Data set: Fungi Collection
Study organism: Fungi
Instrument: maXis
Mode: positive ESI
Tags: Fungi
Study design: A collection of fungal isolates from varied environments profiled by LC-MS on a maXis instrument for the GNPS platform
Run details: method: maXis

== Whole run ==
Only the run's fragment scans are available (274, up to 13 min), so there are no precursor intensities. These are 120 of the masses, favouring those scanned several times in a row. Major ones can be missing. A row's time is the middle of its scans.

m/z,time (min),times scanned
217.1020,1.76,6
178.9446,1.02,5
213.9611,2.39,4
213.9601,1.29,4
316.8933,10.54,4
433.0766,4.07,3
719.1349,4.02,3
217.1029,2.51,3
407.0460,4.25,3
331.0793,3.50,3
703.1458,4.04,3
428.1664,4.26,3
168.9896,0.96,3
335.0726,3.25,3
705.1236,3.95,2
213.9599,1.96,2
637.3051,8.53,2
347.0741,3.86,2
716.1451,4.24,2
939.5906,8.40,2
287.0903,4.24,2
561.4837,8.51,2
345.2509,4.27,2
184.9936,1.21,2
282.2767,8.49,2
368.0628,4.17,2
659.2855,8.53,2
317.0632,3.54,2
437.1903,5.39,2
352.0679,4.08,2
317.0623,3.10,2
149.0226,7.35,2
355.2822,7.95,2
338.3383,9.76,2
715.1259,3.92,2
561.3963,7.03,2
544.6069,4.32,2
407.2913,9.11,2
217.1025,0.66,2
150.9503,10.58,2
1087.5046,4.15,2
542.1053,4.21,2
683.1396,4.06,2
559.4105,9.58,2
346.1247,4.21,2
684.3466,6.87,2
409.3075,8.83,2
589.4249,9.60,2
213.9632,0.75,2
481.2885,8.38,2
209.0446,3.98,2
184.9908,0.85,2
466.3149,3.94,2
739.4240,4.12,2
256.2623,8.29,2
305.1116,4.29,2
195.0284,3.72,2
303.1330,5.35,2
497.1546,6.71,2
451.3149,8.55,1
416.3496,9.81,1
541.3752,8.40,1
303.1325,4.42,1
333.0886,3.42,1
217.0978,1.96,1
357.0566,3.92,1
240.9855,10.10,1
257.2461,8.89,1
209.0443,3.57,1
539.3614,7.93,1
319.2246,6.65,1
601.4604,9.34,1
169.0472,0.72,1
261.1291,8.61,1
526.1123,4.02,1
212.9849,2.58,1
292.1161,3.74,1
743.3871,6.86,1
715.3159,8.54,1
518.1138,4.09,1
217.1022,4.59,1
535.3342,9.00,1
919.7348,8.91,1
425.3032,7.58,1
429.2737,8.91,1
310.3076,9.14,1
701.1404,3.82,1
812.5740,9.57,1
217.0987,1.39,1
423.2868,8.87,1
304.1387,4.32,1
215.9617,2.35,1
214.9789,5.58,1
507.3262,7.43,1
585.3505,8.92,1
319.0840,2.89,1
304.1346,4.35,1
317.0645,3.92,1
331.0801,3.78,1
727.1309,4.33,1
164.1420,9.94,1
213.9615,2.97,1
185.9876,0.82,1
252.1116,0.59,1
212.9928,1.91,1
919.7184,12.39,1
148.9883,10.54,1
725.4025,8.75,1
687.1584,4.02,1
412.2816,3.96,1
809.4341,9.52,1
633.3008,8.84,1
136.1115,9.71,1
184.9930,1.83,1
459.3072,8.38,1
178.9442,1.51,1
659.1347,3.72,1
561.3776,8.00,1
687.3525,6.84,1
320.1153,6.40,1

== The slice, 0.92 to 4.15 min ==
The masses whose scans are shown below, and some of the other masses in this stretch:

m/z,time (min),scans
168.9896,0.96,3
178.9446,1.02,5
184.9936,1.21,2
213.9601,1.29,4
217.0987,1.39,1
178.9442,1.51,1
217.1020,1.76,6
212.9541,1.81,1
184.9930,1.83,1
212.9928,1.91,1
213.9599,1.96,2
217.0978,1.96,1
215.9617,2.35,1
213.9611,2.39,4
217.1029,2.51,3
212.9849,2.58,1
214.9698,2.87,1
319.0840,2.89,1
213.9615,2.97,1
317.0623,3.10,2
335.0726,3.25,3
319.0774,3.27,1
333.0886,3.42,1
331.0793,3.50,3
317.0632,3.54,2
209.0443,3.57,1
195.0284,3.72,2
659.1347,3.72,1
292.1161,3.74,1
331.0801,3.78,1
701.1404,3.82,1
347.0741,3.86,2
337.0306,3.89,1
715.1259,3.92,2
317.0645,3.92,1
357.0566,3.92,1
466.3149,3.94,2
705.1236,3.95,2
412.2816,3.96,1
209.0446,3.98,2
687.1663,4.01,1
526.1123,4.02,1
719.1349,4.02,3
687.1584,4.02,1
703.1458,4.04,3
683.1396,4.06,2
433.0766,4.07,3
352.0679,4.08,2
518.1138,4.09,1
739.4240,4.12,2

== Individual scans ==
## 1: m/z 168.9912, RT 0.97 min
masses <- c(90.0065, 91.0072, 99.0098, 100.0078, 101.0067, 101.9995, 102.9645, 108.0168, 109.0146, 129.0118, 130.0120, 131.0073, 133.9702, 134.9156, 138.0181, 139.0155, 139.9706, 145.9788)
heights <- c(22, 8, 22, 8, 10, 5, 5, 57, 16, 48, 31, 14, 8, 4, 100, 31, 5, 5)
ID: Probably not a sample metabolite as such: magnesium adduct ion, MgC6H6O2Cl+.

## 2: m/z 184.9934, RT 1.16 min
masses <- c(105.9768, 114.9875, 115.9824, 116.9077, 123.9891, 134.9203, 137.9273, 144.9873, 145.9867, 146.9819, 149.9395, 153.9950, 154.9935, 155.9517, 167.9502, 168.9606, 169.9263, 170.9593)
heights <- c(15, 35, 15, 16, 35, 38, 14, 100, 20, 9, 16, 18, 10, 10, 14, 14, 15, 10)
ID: Reads as inorganic or metal-containing ion. This scan alone may not settle the call.

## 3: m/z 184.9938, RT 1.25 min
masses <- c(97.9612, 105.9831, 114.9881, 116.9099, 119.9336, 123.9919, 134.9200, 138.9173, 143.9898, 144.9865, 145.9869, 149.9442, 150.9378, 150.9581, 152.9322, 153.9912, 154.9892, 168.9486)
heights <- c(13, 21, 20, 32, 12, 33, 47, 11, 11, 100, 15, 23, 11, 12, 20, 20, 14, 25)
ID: Reads as inorganic or metal-containing ion.

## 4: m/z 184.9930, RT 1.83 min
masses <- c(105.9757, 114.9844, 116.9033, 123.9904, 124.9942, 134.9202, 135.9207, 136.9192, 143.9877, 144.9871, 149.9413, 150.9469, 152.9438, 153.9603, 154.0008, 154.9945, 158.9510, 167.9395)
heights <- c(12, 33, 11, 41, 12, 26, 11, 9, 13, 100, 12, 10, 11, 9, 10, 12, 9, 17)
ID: Reads as inorganic or metal-containing ion.

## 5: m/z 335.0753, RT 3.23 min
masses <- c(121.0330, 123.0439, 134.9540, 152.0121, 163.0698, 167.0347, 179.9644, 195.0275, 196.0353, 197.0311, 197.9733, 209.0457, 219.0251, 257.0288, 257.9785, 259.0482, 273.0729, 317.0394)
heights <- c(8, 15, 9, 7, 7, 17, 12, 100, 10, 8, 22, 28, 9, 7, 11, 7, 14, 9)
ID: Likely formula C16H14O8 ([M+H]+, ion C16H15O8+).
Assigned peaks: m/z 273.0729 C15H13O5+ (CH2O3 lost); m/z 257.0288 C10H9O8+ (C6H6 lost); m/z 209.0457 C10H9O5+; m/z 195.0275 C9H7O5+; m/z 167.0347 C8H7O4+; m/z 123.0439 C7H7O2+

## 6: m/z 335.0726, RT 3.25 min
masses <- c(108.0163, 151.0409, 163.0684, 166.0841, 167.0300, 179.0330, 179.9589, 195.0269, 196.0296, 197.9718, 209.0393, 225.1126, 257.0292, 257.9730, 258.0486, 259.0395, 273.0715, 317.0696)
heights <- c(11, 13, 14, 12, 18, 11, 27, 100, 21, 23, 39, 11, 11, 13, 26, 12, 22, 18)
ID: Best ion formula, uncertain: C16H15O8+. This scan alone may not settle the call. Much of the strong signal is not assigned to this ion.

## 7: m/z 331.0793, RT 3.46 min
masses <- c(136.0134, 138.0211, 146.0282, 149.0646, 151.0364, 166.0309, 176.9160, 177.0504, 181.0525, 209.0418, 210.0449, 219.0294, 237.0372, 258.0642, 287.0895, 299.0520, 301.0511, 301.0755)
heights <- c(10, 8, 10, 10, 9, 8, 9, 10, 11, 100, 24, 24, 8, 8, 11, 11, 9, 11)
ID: Best ion formula, uncertain: C17H15O7+. Much of the strong signal is not assigned to this ion.

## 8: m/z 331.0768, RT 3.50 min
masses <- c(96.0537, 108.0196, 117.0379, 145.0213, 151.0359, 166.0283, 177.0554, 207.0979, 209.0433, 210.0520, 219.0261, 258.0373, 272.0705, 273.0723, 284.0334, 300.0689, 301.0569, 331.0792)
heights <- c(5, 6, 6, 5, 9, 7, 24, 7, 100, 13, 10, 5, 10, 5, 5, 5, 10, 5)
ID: Best ion formula, uncertain: C17H15O7+. This scan alone may not settle the call.
Assigned peaks: m/z 331.0792 C17H15O7+ precursor; m/z 209.0433 C10H9O5+; m/z 177.0554 C10H9O3+

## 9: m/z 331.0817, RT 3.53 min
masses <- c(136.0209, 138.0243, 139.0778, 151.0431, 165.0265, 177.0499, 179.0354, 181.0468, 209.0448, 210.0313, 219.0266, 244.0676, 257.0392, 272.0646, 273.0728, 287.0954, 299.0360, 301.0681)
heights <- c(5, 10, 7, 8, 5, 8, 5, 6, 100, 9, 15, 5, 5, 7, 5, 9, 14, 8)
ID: Best ion formula, uncertain: C17H15O7+.
Assigned peaks: m/z 301.0681 C16H13O6+ (CH2O lost); m/z 273.0728 C15H13O5+ (C2H2O2 lost); m/z 219.0266 C11H7O5+; m/z 209.0448 C10H9O5+; m/z 179.0354 C9H7O4+

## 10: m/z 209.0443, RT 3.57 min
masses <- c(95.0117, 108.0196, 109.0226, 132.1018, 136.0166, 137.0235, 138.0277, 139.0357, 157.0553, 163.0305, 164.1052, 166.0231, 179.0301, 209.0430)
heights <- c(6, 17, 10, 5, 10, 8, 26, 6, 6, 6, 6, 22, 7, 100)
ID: Best ion formula, uncertain: C10H9O5+. May be an in-source fragment.

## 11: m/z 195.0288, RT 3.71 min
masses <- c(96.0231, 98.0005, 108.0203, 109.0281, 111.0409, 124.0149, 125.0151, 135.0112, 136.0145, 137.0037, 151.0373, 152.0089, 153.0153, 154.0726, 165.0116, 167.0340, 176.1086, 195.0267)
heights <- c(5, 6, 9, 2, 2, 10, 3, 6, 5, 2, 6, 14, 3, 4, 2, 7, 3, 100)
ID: Likely formula C9H6O5 ([M+H]+, ion C9H7O5+).
Assigned peaks: m/z 195.0267 C9H7O5+ precursor; m/z 167.0340 C8H7O4+ (CO lost); m/z 151.0373 C8H7O3+ (CO2 lost); m/z 109.0281 C6H5O2+ (C3H2O3 lost)
Ranked candidates: 0.23 5-hydroxy-6-methoxy-2-benzofuran-1,3-dione, COc1cc2c(cc1O)C(=O)OC2=O as [M+H]+; 0.04 2,4-dihydroxy-6-methoxycarbonylbenzoic acid, COC(=O)c1cc(O)cc(O)c1C(=O)O as [M+H-H2O]+; 0.73 other

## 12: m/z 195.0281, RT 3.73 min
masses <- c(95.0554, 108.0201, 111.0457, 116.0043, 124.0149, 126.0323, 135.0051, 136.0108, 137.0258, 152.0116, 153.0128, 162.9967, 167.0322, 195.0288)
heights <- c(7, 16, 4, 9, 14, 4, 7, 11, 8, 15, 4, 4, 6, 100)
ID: Best ion formula, uncertain: C9H7O5+. This spectrum alone may not be enough to confirm it.
Assigned peaks: m/z 195.0288 C9H7O5+ precursor; m/z 167.0322 C8H7O4+ (CO lost)
Ranked candidates: 0.17 5-hydroxy-6-methoxy-2-benzofuran-1,3-dione, COc1cc2c(cc1O)C(=O)OC2=O as [M+H]+; 0.03 2,4-dihydroxy-6-methoxycarbonylbenzoic acid, COC(=O)c1cc(O)cc(O)c1C(=O)O as [M+H-H2O]+; 0.80 other

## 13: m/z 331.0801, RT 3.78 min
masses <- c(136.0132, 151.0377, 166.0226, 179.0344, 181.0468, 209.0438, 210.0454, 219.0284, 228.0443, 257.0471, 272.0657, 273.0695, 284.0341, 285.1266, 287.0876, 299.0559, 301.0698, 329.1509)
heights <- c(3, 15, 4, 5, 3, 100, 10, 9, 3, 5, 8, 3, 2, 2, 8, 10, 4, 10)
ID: Tentatively Hydroxysulochrin, COC(=O)c1cc(O)cc(OC)c1C(=O)c1c(O)cc(CO)cc1O or a related isomer (C17H16O8, [M+H-H2O]+).
Assigned peaks: m/z 301.0698 C16H13O6+ (CH2O lost); m/z 299.0559 C16H11O6+ (CH4O lost); m/z 219.0284 C11H7O5+; m/z 209.0438 C10H9O5+; m/z 179.0344 C9H7O4+; m/z 151.0377 C8H7O3+
Ranked candidates for C17H16O8 [M+H-H2O]+: 0.28 Hydroxysulochrin, COC(=O)c1cc(O)cc(OC)c1C(=O)c1c(O)cc(CO)cc1O; 0.72 other

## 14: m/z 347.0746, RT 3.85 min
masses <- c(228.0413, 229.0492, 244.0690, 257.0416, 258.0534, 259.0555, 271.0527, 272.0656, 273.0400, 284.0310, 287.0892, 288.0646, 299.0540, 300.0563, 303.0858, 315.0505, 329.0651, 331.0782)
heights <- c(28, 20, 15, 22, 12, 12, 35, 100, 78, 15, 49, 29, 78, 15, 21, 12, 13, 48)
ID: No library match. Formula candidates: C11H16N4O7P+ 0.30; C15H16NaO8+ 0.08. Neutral losses: H2O to 329.0651, CH4O to 315.0505, CO2 to 303.0858.

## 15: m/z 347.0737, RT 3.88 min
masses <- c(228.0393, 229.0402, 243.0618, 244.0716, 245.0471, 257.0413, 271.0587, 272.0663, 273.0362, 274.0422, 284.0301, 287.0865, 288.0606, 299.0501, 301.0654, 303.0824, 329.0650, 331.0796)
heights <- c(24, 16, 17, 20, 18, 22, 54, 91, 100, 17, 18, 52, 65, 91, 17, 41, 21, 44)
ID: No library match. No confident formula. Neutral losses: H2O to 329.0650, CO2 to 303.0824.

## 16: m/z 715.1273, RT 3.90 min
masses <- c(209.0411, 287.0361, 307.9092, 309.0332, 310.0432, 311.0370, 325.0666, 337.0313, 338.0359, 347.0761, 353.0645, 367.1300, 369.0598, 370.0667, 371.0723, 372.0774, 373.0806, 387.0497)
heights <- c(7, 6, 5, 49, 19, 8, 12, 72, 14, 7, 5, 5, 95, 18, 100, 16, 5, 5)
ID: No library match. Formula candidates: C40H27O11S+ 0.09.

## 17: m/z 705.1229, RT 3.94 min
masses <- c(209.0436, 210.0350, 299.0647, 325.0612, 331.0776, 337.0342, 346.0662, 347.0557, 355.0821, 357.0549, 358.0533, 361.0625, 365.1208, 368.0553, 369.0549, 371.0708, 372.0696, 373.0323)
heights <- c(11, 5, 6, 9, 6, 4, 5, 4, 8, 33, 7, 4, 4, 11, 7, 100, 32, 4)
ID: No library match. Formula candidates: C31H29O19+ 0.14.

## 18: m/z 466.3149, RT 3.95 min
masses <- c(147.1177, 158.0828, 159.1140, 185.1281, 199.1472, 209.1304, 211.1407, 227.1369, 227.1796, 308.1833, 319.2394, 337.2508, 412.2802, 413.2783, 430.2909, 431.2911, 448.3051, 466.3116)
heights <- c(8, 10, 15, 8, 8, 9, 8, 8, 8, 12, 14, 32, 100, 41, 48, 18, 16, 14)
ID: Likely glycocholic acid, CC(CCC(=O)NCC(=O)O)C1CCC2C3C(O)CC4CC(O)CCC4(C)C3CC(O)C12C (C26H43NO6, [M+H]+). Class: Steroids and steroid derivatives.
Assigned peaks: m/z 466.3116 C26H44NO6+ precursor; m/z 448.3051 C26H42NO5+ (H2O lost); m/z 430.2909 C26H40NO4+ (2 H2O lost); m/z 337.2508 C24H33O+; m/z 319.2394 C24H31+; m/z 308.1833 C17H26NO4+; m/z 227.1796 C17H23+; m/z 209.1304 C16H17+; m/z 199.1472 C15H19+; m/z 147.1177 C11H15+
Ranked candidates for C26H43NO6 [M+H]+: 0.85 glycocholic acid, CC(CCC(=O)NCC(=O)O)C1CCC2C3C(O)CC4CC(O)CCC4(C)C3CC(O)C12C; 0.15 other

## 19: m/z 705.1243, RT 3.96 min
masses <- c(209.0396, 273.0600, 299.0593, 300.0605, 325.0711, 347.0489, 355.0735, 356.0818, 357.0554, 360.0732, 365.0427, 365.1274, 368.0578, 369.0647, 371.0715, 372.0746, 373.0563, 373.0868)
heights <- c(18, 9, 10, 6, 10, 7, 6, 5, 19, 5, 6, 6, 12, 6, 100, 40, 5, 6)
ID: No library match. Formula candidates: C31H29O19+ 0.23; C29H30NaO19+ 0.13.

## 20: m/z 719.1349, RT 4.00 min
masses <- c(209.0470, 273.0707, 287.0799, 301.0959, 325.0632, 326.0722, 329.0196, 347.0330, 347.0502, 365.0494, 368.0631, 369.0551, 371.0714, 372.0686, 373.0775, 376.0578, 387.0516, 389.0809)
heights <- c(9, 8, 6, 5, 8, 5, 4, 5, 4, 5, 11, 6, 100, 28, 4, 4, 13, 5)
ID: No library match. Formula candidates: C22H31N4O23+ 0.11.

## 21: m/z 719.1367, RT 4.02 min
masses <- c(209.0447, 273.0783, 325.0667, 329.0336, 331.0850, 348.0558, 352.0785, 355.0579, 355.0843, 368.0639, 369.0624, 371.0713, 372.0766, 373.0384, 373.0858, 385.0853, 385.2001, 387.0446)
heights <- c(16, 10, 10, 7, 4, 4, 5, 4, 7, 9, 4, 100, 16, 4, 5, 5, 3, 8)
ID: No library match. Formula candidates: C39H27O14+ 0.21; C32H31O19+ 0.20.

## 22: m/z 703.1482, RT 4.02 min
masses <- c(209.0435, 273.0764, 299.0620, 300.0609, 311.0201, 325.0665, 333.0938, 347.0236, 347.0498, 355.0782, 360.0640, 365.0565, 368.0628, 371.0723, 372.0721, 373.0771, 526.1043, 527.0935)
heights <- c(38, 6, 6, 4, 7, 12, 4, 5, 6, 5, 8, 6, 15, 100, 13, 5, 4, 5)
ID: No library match. Formula candidates: C32H31O18+ 0.39.

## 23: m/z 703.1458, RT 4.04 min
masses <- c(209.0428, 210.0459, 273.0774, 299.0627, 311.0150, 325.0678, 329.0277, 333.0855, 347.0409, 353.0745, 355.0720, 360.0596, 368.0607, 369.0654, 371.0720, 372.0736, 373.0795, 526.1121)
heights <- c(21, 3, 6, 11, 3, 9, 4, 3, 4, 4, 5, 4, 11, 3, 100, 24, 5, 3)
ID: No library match. Formula candidates: C32H31O18+ 0.30; C30H32NaO18+ 0.25.

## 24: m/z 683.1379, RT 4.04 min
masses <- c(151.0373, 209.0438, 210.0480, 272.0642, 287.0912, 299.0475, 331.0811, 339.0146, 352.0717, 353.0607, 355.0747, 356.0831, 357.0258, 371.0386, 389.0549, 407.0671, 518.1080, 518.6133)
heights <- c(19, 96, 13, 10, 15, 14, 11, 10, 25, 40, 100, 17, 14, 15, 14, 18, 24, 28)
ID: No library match. Formula candidates: C36H27O14+ 0.17; C29H31O19+ 0.17.

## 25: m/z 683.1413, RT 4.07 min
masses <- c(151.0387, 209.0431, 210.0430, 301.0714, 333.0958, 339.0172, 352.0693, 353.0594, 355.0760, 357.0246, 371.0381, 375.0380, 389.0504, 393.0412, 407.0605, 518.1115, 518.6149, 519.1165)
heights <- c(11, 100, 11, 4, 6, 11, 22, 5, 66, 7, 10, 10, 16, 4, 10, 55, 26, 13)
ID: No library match. Formula candidates: C29H31O19+ 0.36.

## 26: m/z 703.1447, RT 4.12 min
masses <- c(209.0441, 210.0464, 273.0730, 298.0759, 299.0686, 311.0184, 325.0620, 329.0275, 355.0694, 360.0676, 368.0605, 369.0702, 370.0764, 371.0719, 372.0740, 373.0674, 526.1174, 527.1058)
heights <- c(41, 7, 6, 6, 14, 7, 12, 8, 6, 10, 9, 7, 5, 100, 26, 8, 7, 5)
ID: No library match. Formula candidates: C32H31O18+ 0.20.

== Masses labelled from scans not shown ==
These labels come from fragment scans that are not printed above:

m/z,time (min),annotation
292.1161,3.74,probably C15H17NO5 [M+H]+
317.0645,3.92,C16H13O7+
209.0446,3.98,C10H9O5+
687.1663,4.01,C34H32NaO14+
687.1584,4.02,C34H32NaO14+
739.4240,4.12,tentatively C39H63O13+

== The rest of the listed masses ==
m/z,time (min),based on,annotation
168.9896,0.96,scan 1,probably a magnesium adduct ion
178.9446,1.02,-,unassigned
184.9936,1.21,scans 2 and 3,probably an inorganic or metal-containing ion
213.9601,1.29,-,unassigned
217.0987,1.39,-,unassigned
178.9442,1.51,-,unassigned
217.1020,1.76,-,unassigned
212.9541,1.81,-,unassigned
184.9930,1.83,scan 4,probably an inorganic or metal-containing ion
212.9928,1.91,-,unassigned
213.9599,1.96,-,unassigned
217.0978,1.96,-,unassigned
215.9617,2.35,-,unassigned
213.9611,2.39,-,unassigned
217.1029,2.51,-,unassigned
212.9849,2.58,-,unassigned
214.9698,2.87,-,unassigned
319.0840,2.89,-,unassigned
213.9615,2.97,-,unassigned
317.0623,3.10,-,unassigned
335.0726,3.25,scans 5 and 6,probably C16H14O8 [M+H]+
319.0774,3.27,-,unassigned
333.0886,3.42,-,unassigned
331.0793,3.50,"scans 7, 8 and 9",tentatively C17H15O7+ (the spectrum may be mixed)
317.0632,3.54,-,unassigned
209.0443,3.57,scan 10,tentatively C10H9O5+
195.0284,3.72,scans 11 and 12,probably C9H6O5 [M+H]+
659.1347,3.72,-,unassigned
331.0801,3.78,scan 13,"tentatively Hydroxysulochrin or an isomer, C17H16O8 [M+H-H2O]+"
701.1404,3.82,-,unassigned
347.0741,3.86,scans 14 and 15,unassigned
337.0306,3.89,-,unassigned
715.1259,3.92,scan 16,unassigned
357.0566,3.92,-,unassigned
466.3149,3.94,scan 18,"likely glycocholic acid, C26H43NO6 [M+H]+"
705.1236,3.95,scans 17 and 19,unassigned
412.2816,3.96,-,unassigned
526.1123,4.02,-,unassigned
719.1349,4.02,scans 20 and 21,unassigned
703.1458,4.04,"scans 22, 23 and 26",unassigned
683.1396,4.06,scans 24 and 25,unassigned
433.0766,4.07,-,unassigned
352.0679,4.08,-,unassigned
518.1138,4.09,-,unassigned